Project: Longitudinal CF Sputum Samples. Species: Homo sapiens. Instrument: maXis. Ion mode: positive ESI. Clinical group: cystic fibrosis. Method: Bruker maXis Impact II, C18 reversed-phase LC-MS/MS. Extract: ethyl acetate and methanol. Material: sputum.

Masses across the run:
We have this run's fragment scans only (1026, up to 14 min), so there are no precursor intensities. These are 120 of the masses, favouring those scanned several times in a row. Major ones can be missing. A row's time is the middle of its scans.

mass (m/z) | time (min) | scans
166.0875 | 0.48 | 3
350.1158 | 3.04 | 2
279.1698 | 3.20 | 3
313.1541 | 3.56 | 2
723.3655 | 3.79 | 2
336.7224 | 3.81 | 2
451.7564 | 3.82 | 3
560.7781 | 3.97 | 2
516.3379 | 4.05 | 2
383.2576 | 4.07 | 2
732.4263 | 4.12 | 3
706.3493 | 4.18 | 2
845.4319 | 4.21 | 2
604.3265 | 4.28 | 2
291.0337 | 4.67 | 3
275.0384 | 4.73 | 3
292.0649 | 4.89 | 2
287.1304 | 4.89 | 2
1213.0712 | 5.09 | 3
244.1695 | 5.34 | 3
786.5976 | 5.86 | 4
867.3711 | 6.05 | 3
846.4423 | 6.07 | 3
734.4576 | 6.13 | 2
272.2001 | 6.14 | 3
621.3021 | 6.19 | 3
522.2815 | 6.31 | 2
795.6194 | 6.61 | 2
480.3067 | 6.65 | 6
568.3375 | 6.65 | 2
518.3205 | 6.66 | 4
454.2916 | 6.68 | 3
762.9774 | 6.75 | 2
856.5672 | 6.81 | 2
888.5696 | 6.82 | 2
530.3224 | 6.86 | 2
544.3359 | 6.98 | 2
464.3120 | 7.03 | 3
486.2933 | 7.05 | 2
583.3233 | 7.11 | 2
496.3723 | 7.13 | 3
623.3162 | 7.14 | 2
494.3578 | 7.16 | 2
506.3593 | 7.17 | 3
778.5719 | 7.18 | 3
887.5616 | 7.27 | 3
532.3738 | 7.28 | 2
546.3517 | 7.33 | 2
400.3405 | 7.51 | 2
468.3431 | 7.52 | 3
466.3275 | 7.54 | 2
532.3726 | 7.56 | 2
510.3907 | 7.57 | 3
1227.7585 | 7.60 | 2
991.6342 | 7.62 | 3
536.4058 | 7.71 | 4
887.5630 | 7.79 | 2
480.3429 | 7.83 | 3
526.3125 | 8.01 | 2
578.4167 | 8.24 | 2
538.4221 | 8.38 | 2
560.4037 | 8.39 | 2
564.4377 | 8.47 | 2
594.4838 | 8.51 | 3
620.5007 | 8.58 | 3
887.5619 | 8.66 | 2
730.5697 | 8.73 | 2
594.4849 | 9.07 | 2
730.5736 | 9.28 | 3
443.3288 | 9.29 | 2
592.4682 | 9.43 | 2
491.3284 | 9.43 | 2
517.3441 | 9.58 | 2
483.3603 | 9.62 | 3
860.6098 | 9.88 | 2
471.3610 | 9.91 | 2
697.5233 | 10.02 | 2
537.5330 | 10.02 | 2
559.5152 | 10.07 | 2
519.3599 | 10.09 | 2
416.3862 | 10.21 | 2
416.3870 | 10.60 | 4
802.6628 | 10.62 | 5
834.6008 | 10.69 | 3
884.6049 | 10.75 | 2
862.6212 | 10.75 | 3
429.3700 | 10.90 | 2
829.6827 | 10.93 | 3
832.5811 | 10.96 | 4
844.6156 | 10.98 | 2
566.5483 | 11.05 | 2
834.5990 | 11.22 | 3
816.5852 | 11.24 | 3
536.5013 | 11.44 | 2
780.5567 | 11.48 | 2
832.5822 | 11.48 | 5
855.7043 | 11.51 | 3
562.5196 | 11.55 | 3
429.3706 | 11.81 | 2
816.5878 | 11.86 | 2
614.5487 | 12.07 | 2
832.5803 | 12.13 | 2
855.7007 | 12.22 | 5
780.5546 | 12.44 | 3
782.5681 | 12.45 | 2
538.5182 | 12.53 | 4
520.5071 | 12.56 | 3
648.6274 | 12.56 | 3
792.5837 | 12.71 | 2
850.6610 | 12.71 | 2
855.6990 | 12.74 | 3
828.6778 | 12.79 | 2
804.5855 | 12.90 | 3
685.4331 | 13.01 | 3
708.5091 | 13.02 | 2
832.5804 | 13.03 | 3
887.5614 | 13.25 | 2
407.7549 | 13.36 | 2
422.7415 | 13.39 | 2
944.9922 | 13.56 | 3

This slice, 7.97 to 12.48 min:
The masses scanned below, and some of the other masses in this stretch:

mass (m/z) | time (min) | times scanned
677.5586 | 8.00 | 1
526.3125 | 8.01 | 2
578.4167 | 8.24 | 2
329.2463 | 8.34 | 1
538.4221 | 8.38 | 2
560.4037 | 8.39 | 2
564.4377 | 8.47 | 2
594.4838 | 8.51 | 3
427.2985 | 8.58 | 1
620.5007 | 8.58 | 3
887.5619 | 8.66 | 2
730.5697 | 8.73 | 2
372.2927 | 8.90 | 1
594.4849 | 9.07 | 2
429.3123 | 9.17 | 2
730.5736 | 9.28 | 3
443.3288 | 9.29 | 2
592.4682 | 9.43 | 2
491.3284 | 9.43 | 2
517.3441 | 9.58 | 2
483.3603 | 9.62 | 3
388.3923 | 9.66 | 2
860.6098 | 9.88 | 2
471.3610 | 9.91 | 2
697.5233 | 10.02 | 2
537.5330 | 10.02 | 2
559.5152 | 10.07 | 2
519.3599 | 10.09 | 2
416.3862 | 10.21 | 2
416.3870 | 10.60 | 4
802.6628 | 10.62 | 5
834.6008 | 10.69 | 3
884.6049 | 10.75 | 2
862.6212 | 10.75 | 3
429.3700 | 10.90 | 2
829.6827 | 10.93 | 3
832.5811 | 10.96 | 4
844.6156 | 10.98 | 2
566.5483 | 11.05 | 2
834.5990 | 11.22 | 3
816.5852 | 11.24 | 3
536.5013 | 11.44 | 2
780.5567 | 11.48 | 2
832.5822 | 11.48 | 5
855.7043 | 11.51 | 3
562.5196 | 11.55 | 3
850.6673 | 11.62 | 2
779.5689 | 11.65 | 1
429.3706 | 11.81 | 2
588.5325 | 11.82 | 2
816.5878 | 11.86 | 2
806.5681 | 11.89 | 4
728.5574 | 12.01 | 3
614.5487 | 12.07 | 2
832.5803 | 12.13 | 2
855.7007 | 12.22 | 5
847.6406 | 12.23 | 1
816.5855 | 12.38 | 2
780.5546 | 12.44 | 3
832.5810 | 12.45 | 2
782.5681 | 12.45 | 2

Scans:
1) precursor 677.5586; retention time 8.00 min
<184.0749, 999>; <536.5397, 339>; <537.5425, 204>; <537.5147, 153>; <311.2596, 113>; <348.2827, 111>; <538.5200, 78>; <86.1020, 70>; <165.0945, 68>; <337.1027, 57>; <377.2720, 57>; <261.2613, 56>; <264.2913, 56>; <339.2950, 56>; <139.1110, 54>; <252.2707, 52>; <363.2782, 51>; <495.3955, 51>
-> The ion is C37H78N2O6P+. This scan alone may not settle the call.
Annotated peaks: 139.1110 = C9H15O+; 536.5397 = C35H70NO2+ (loss of C2H8NO4P); 538.5200 = C34H68NO3+ (loss of C3H10NO3P)

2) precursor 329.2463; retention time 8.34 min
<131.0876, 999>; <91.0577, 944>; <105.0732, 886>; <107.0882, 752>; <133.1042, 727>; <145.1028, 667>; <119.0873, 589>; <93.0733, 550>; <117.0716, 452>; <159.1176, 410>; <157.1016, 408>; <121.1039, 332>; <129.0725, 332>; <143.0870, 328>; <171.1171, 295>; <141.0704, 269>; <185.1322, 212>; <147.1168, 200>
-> The ion is C22H33O2+. This scan alone may not settle the call. Much of the strong signal is not assigned to this ion.

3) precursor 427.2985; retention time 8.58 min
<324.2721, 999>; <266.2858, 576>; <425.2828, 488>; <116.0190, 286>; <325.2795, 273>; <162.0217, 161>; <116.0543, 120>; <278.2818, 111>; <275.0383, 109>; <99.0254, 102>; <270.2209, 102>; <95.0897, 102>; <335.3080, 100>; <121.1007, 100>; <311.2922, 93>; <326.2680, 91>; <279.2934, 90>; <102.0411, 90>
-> Small ions: 121.1007 C9H13+. No formula scored well. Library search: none.

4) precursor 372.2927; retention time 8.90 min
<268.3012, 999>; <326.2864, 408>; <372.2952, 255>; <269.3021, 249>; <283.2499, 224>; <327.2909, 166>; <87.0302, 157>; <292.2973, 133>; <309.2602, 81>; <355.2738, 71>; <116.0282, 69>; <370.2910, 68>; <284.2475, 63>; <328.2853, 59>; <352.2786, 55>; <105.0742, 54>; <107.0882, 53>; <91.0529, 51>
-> Precursor loses CH2O2 to 326.2864. Tentative formulas, best first: C21H42NO2S+, score 0.56. If right, neutral C21H41NO2S, [M+H]+. Assuming C21H42NO2S+: fragment formulas: 326.2864 C20H40NS+, 309.2602 C20H37S+, 268.3012 C18H38N+, 105.0742 C5H13S+. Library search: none.

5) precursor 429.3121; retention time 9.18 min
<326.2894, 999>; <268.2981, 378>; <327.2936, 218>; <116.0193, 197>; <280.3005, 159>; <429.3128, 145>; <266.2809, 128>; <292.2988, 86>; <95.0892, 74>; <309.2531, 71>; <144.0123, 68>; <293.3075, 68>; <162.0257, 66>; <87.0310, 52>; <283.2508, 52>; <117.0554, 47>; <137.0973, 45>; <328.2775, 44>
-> Ion C23H45N2O3S+, likely [M+H]+ of C23H44N2O3S; structure open. Likely class: Carboxylic acids and derivatives.
Annotated peaks: 117.0554 = C5H9O3+; 268.2981 = C18H38N+ (loss of C5H7NO3S); 280.3005 = C19H38N+ (loss of C4H7NO3S); 292.2988 = C20H38N+ (loss of C3H7NO3S); 309.2531 = C18H33N2O2+ (loss of C5H12OS); 326.2894 = C20H40NS+ (loss of C3H5NO3); 429.3128 = precursor
Structure candidates for C23H44N2O3S [M+H]+, most likely first: CCCCCCCCCCCCCCCCCC1NC(C(=O)NCC(=O)O)CS1 (in silico) 0.10; CCCCCCCCC=CCCCCCCCCNC(CS)C(=O)NCC(=O)O (in silico) 0.07; not listed 0.83

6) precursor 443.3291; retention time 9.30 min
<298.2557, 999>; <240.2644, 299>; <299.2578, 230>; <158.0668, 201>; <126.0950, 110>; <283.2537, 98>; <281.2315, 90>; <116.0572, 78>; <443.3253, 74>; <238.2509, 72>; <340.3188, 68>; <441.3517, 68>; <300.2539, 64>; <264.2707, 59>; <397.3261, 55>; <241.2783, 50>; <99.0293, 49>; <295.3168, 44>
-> Tentative formulas, best first: C24H47N2O3S+, score 0.21. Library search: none.

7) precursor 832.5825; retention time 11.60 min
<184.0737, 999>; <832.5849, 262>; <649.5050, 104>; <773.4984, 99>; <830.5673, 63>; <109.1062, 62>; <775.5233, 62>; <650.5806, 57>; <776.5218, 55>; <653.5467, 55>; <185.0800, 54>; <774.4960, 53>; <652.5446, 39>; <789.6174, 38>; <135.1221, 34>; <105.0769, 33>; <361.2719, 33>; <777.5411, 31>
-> Ion C48H83NO8P+, likely [M+H]+ of C48H82NO8P; structure open. Likely class: Glycerophospholipids.
Annotated peaks: 775.5233 = C45H76O8P+ (loss of C3H7N); 776.5218 = C44H75NO8P+ (loss of C4H8); 832.5849 = precursor

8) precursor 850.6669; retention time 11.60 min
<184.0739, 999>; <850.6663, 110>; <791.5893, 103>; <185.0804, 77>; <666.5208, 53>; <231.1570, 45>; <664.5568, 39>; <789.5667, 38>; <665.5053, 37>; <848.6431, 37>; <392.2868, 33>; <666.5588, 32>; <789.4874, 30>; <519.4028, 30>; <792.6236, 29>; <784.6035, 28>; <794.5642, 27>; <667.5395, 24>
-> Ion C50H93NO7P+, likely [M+H]+ of C50H92NO7P; structure open.
Annotated peaks: 185.0804 = C9H13O4+; 666.5208 = C39H73NO5P+ (loss of C11H20O2); 791.5893 = C47H84O7P+ (loss of C3H9N); 850.6663 = precursor

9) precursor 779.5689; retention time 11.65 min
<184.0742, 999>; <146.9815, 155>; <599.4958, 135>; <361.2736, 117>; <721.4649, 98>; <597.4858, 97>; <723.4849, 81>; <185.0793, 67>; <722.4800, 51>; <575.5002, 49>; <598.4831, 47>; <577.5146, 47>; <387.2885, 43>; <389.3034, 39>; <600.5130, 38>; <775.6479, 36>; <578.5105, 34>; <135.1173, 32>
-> Best ion formula, uncertain: C45H81NO7P+.

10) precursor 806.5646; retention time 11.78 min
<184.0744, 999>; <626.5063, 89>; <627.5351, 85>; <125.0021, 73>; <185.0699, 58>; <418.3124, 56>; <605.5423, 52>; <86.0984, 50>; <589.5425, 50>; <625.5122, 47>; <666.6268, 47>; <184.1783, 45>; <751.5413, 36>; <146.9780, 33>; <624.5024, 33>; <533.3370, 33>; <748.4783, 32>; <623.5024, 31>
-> Ion C46H81NO8P+, likely [M+H]+ of C46H80NO8P; structure open. Likely class: Glycerophospholipids.
Annotated peaks: 418.3124 = C29H40NO+; 627.5351 = C41H71O4+ (loss of C5H10NO4P)

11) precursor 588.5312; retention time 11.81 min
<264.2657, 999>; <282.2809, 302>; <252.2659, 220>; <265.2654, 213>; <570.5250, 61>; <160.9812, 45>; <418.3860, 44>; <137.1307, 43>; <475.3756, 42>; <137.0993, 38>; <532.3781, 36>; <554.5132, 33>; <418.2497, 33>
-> The ion is C38H70NO3+. This scan alone may not settle the call. Much of the strong signal is not assigned to this ion.

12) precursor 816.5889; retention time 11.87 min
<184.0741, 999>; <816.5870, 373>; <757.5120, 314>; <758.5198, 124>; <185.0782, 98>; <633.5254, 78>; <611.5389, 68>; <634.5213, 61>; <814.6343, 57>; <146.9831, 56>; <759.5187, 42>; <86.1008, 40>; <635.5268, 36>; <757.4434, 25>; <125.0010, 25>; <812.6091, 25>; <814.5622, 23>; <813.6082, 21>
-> Best ion formula, uncertain: C46H84NNaO7P+. Likely class: Glycerophospholipids.
Annotated peaks: 146.9831 = C4H4O4P+; 757.5120 = C43H75NaO7P+ (loss of C3H9N); 758.5198 = C43H76NaO7P+•; 816.5870 = precursor

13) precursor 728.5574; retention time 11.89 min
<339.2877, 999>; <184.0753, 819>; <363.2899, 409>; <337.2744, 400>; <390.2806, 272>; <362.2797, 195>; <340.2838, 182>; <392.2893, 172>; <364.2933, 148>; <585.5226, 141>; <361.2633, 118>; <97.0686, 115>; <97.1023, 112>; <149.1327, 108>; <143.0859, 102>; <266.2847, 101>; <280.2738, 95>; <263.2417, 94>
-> Best ion formula, uncertain: C41H79NO7P+. Likely class: Glycerophospholipids.
Annotated peaks: 143.0859 = C11H11+; 149.1327 = C11H17+; 266.2847 = C18H36N+; 337.2744 = C21H37O3+; 339.2877 = C21H39O3+; 340.2838 = C20H38NO3+; 362.2797 = C19H41NO3P+; 363.2899 = C23H39O3+; 390.2806 = C27H36NO+; 392.2893 = C20H43NO4P+; 585.5226 = C39H69O3+

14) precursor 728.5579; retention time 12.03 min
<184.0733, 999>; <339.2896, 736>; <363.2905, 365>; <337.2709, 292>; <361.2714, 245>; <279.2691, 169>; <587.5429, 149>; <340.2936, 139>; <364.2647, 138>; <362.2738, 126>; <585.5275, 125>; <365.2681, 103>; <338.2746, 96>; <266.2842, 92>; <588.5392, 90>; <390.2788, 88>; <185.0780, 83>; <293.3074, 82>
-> Best ion formula, uncertain: C41H79NO7P+. Likely class: Glycerophospholipids.
Annotated peaks: 266.2842 = C18H36N+; 279.2691 = C19H35O+; 337.2709 = C21H37O3+; 339.2896 = C21H39O3+; 361.2714 = C23H37O3+; 363.2905 = C23H39O3+; 364.2647 = C25H34NO+; 365.2681 = C22H37O4+; 585.5275 = C39H69O3+; 587.5429 = C39H71O3+ (loss of C2H8NO4P)

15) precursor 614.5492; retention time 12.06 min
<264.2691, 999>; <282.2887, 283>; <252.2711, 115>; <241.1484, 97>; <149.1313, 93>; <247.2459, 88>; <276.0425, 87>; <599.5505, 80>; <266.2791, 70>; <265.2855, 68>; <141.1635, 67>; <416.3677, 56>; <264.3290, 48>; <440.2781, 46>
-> Likely the lipid Cer 40:5;O2 (C40H71NO3, [M+H]+).
Annotated peaks: 141.1635 = C10H21+; 149.1313 = C11H17+; 264.2691 = C18H34N+

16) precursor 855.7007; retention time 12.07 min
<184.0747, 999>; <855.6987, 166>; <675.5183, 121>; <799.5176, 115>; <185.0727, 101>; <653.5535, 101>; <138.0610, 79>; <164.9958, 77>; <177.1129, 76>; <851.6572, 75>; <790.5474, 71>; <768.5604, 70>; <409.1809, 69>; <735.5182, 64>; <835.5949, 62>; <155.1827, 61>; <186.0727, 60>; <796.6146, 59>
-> Tentatively the lipid PC O-42:3 (C50H96NO7P, [M+H]+). What was isolated is the M+1 isotope of that ion.

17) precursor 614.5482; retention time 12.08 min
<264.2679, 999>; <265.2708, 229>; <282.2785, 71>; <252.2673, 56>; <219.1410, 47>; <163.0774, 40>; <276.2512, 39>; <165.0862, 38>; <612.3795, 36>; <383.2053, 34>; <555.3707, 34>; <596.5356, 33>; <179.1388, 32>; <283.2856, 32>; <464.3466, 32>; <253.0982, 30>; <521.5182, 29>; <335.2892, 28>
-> Likely the lipid Cer 40:5;O2 (C40H71NO3, [M+H]+). This scan alone may not settle the call.
Annotated peaks: 252.2673 = C17H34N+; 264.2679 = C18H34N+; 282.2785 = C18H36NO+

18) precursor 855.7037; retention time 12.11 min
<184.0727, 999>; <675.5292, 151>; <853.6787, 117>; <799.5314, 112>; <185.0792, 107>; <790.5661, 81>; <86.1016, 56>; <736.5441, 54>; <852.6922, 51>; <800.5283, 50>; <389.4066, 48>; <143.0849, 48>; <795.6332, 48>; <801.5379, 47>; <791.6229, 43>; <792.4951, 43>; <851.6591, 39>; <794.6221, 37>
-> Best ion formula, uncertain: C50H97NO7P+. What was isolated is the M+1 isotope of that ion.

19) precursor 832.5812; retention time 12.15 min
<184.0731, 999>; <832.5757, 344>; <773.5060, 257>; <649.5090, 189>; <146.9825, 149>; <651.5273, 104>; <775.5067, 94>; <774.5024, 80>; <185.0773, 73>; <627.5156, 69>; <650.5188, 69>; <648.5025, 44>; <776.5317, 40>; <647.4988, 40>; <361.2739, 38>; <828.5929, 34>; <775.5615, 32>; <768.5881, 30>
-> Best ion formula, uncertain: C46H84NNaO8P+. Likely class: Glycerophospholipids.
Annotated peaks: 146.9825 = C2H5NaO4P+; 773.5060 = C43H75NaO8P+ (loss of C3H9N); 774.5024 = C42H74NNaO8P+ (loss of C4H10); 832.5757 = precursor

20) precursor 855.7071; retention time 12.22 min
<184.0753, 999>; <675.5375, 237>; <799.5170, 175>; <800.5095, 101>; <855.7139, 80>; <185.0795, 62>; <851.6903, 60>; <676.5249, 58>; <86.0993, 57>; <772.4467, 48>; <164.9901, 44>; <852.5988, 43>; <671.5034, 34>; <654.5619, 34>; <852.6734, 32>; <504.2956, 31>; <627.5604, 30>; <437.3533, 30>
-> Tentatively the lipid PC O-42:3 (C50H96NO7P, [M+H]+). What was isolated is the M+1 isotope of that ion.

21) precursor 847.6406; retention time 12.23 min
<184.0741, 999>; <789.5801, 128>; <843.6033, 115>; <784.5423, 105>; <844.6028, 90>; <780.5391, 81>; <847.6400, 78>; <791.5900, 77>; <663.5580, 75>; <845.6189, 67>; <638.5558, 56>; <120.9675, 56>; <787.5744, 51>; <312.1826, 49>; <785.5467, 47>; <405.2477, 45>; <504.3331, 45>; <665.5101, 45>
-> Tentatively the lipid PC O-42:7 (C50H88NO7P, [M+H]+). What was isolated is the M+1 isotope of that ion.

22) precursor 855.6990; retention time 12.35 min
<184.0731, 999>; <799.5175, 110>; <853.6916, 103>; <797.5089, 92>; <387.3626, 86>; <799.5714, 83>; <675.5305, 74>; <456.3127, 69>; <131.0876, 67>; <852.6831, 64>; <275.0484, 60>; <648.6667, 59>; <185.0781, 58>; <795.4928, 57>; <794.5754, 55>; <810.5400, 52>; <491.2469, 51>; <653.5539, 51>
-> Tentatively the lipid PC O-42:3 (C50H96NO7P, [M+H]+). What was isolated is the M+1 isotope of that ion.

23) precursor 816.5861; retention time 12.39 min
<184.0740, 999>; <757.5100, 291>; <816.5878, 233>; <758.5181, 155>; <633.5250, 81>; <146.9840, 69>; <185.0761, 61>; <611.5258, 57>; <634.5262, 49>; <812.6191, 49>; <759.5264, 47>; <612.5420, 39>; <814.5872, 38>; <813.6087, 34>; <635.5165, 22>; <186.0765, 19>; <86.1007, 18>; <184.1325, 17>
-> Best ion formula, uncertain: C46H84NNaO7P+. Likely class: Glycerophospholipids.
Annotated peaks: 146.9840 = C4H4O4P+; 634.5262 = C37H74NNaO3P+ (loss of C9H10O4); 757.5100 = C43H75NaO7P+ (loss of C3H9N); 758.5181 = C43H76NaO7P+•; 759.5264 = C43H77NaO7P+ (loss of C3H7N); 816.5878 = precursor

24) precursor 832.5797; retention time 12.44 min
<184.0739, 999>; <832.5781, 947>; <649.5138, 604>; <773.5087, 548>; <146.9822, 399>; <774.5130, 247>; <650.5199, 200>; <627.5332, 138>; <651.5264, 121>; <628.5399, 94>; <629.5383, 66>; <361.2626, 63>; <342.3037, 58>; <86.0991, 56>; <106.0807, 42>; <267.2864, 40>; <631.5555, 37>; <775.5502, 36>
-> Best ion formula, uncertain: C46H84NNaO8P+. Likely class: Glycerophospholipids.
Annotated peaks: 146.9822 = C2H5NaO4P+; 773.5087 = C43H75NaO8P+ (loss of C3H9N); 832.5781 = precursor

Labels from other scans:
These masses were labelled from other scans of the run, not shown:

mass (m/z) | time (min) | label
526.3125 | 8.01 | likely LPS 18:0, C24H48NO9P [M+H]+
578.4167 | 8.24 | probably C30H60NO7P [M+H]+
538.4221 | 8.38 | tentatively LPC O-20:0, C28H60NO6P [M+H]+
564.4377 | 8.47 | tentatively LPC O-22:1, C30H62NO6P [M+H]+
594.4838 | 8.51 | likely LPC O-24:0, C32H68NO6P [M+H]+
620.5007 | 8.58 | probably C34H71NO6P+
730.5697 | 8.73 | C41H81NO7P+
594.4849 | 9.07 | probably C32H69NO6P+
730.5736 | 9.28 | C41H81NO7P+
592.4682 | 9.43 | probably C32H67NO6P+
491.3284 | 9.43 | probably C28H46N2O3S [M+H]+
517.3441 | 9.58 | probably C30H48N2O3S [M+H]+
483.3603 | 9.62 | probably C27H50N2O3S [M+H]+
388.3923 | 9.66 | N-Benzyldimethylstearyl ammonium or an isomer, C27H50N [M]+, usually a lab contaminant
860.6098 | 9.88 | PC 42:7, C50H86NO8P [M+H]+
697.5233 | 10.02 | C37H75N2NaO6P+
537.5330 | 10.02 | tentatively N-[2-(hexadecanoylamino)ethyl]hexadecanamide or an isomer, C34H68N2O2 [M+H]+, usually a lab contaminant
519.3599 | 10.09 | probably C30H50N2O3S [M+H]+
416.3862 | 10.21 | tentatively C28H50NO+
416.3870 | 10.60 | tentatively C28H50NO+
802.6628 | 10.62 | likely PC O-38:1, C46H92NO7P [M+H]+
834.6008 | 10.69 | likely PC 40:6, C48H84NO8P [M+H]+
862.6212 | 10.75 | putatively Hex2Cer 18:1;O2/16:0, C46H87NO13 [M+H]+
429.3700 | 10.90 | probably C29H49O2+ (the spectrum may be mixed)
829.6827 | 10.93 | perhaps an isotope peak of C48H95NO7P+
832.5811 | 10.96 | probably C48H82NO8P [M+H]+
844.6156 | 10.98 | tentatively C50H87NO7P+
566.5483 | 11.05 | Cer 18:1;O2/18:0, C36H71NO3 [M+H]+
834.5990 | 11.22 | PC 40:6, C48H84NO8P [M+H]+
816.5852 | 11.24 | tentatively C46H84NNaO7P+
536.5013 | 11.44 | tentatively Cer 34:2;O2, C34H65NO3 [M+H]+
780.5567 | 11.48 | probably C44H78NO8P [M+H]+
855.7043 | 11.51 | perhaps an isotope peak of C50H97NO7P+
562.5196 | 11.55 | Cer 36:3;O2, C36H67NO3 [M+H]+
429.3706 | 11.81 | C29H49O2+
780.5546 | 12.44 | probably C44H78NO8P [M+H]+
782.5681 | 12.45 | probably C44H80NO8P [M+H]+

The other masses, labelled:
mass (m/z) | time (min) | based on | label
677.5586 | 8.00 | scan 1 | probably C37H78N2O6P+
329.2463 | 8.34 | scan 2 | probably C22H33O2+ (the spectrum may be mixed)
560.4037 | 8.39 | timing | probably [M+Na]+ of the molecule that gives 538.4221 (tentatively LPC O-20:0)
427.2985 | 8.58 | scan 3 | not assigned
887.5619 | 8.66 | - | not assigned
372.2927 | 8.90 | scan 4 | not assigned
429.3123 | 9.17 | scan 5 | probably C23H44N2O3S [M+H]+
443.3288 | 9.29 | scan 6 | not assigned
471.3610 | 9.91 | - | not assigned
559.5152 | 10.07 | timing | probably [M+Na]+ of the molecule that gives 537.5330 (tentatively N-[2-(hexadecanoylamino)ethyl]hexadecanamide or an isomer), usually a lab contaminant
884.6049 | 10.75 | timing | probably [M+Na]+ of the molecule that gives 862.6212 (putatively Hex2Cer 18:1;O2/16:0)
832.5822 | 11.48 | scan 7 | probably C48H82NO8P [M+H]+
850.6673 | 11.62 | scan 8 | probably C50H92NO7P [M+H]+
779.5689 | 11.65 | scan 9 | perhaps an isotope peak of C45H81NO7P+
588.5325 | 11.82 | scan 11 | probably C38H70NO3+ (the spectrum may be mixed)
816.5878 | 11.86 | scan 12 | tentatively C46H84NNaO7P+
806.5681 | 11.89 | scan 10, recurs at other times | probably C46H80NO8P [M+H]+ (perhaps background, or a peak's tail)
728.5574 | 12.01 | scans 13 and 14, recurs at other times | tentatively C41H79NO7P+ (perhaps background, or a peak's tail)
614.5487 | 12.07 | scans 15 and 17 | likely Cer 40:5;O2, C40H71NO3 [M+H]+
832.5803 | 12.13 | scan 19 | tentatively C46H84NNaO8P+
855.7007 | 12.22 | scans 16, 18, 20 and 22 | perhaps an isotope peak of C50H97NO7P+
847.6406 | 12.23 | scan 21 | perhaps an isotope peak of C50H89NO7P+
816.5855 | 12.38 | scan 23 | tentatively C46H84NNaO7P+
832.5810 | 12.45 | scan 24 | tentatively C46H84NNaO8P+

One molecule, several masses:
- At 8.38 min, 2 masses probably come from one molecule, tentatively LPC O-20:0 (C28H60NO6P): 538.4221 [M+H]+ and 560.4037 [M+Na]+.
- At 10.02 min, 2 masses probably come from one molecule, tentatively N-[2-(hexadecanoylamino)ethyl]hexadecanamide or an isomer (C34H68N2O2), usually a lab contaminant: 537.5330 [M+H]+ and 559.5152 [M+Na]+.
- At 10.75 min, 2 masses probably come from one molecule, putatively Hex2Cer 18:1;O2/16:0 (C46H87NO13): 862.6212 [M+H]+ and 884.6049 [M+Na]+.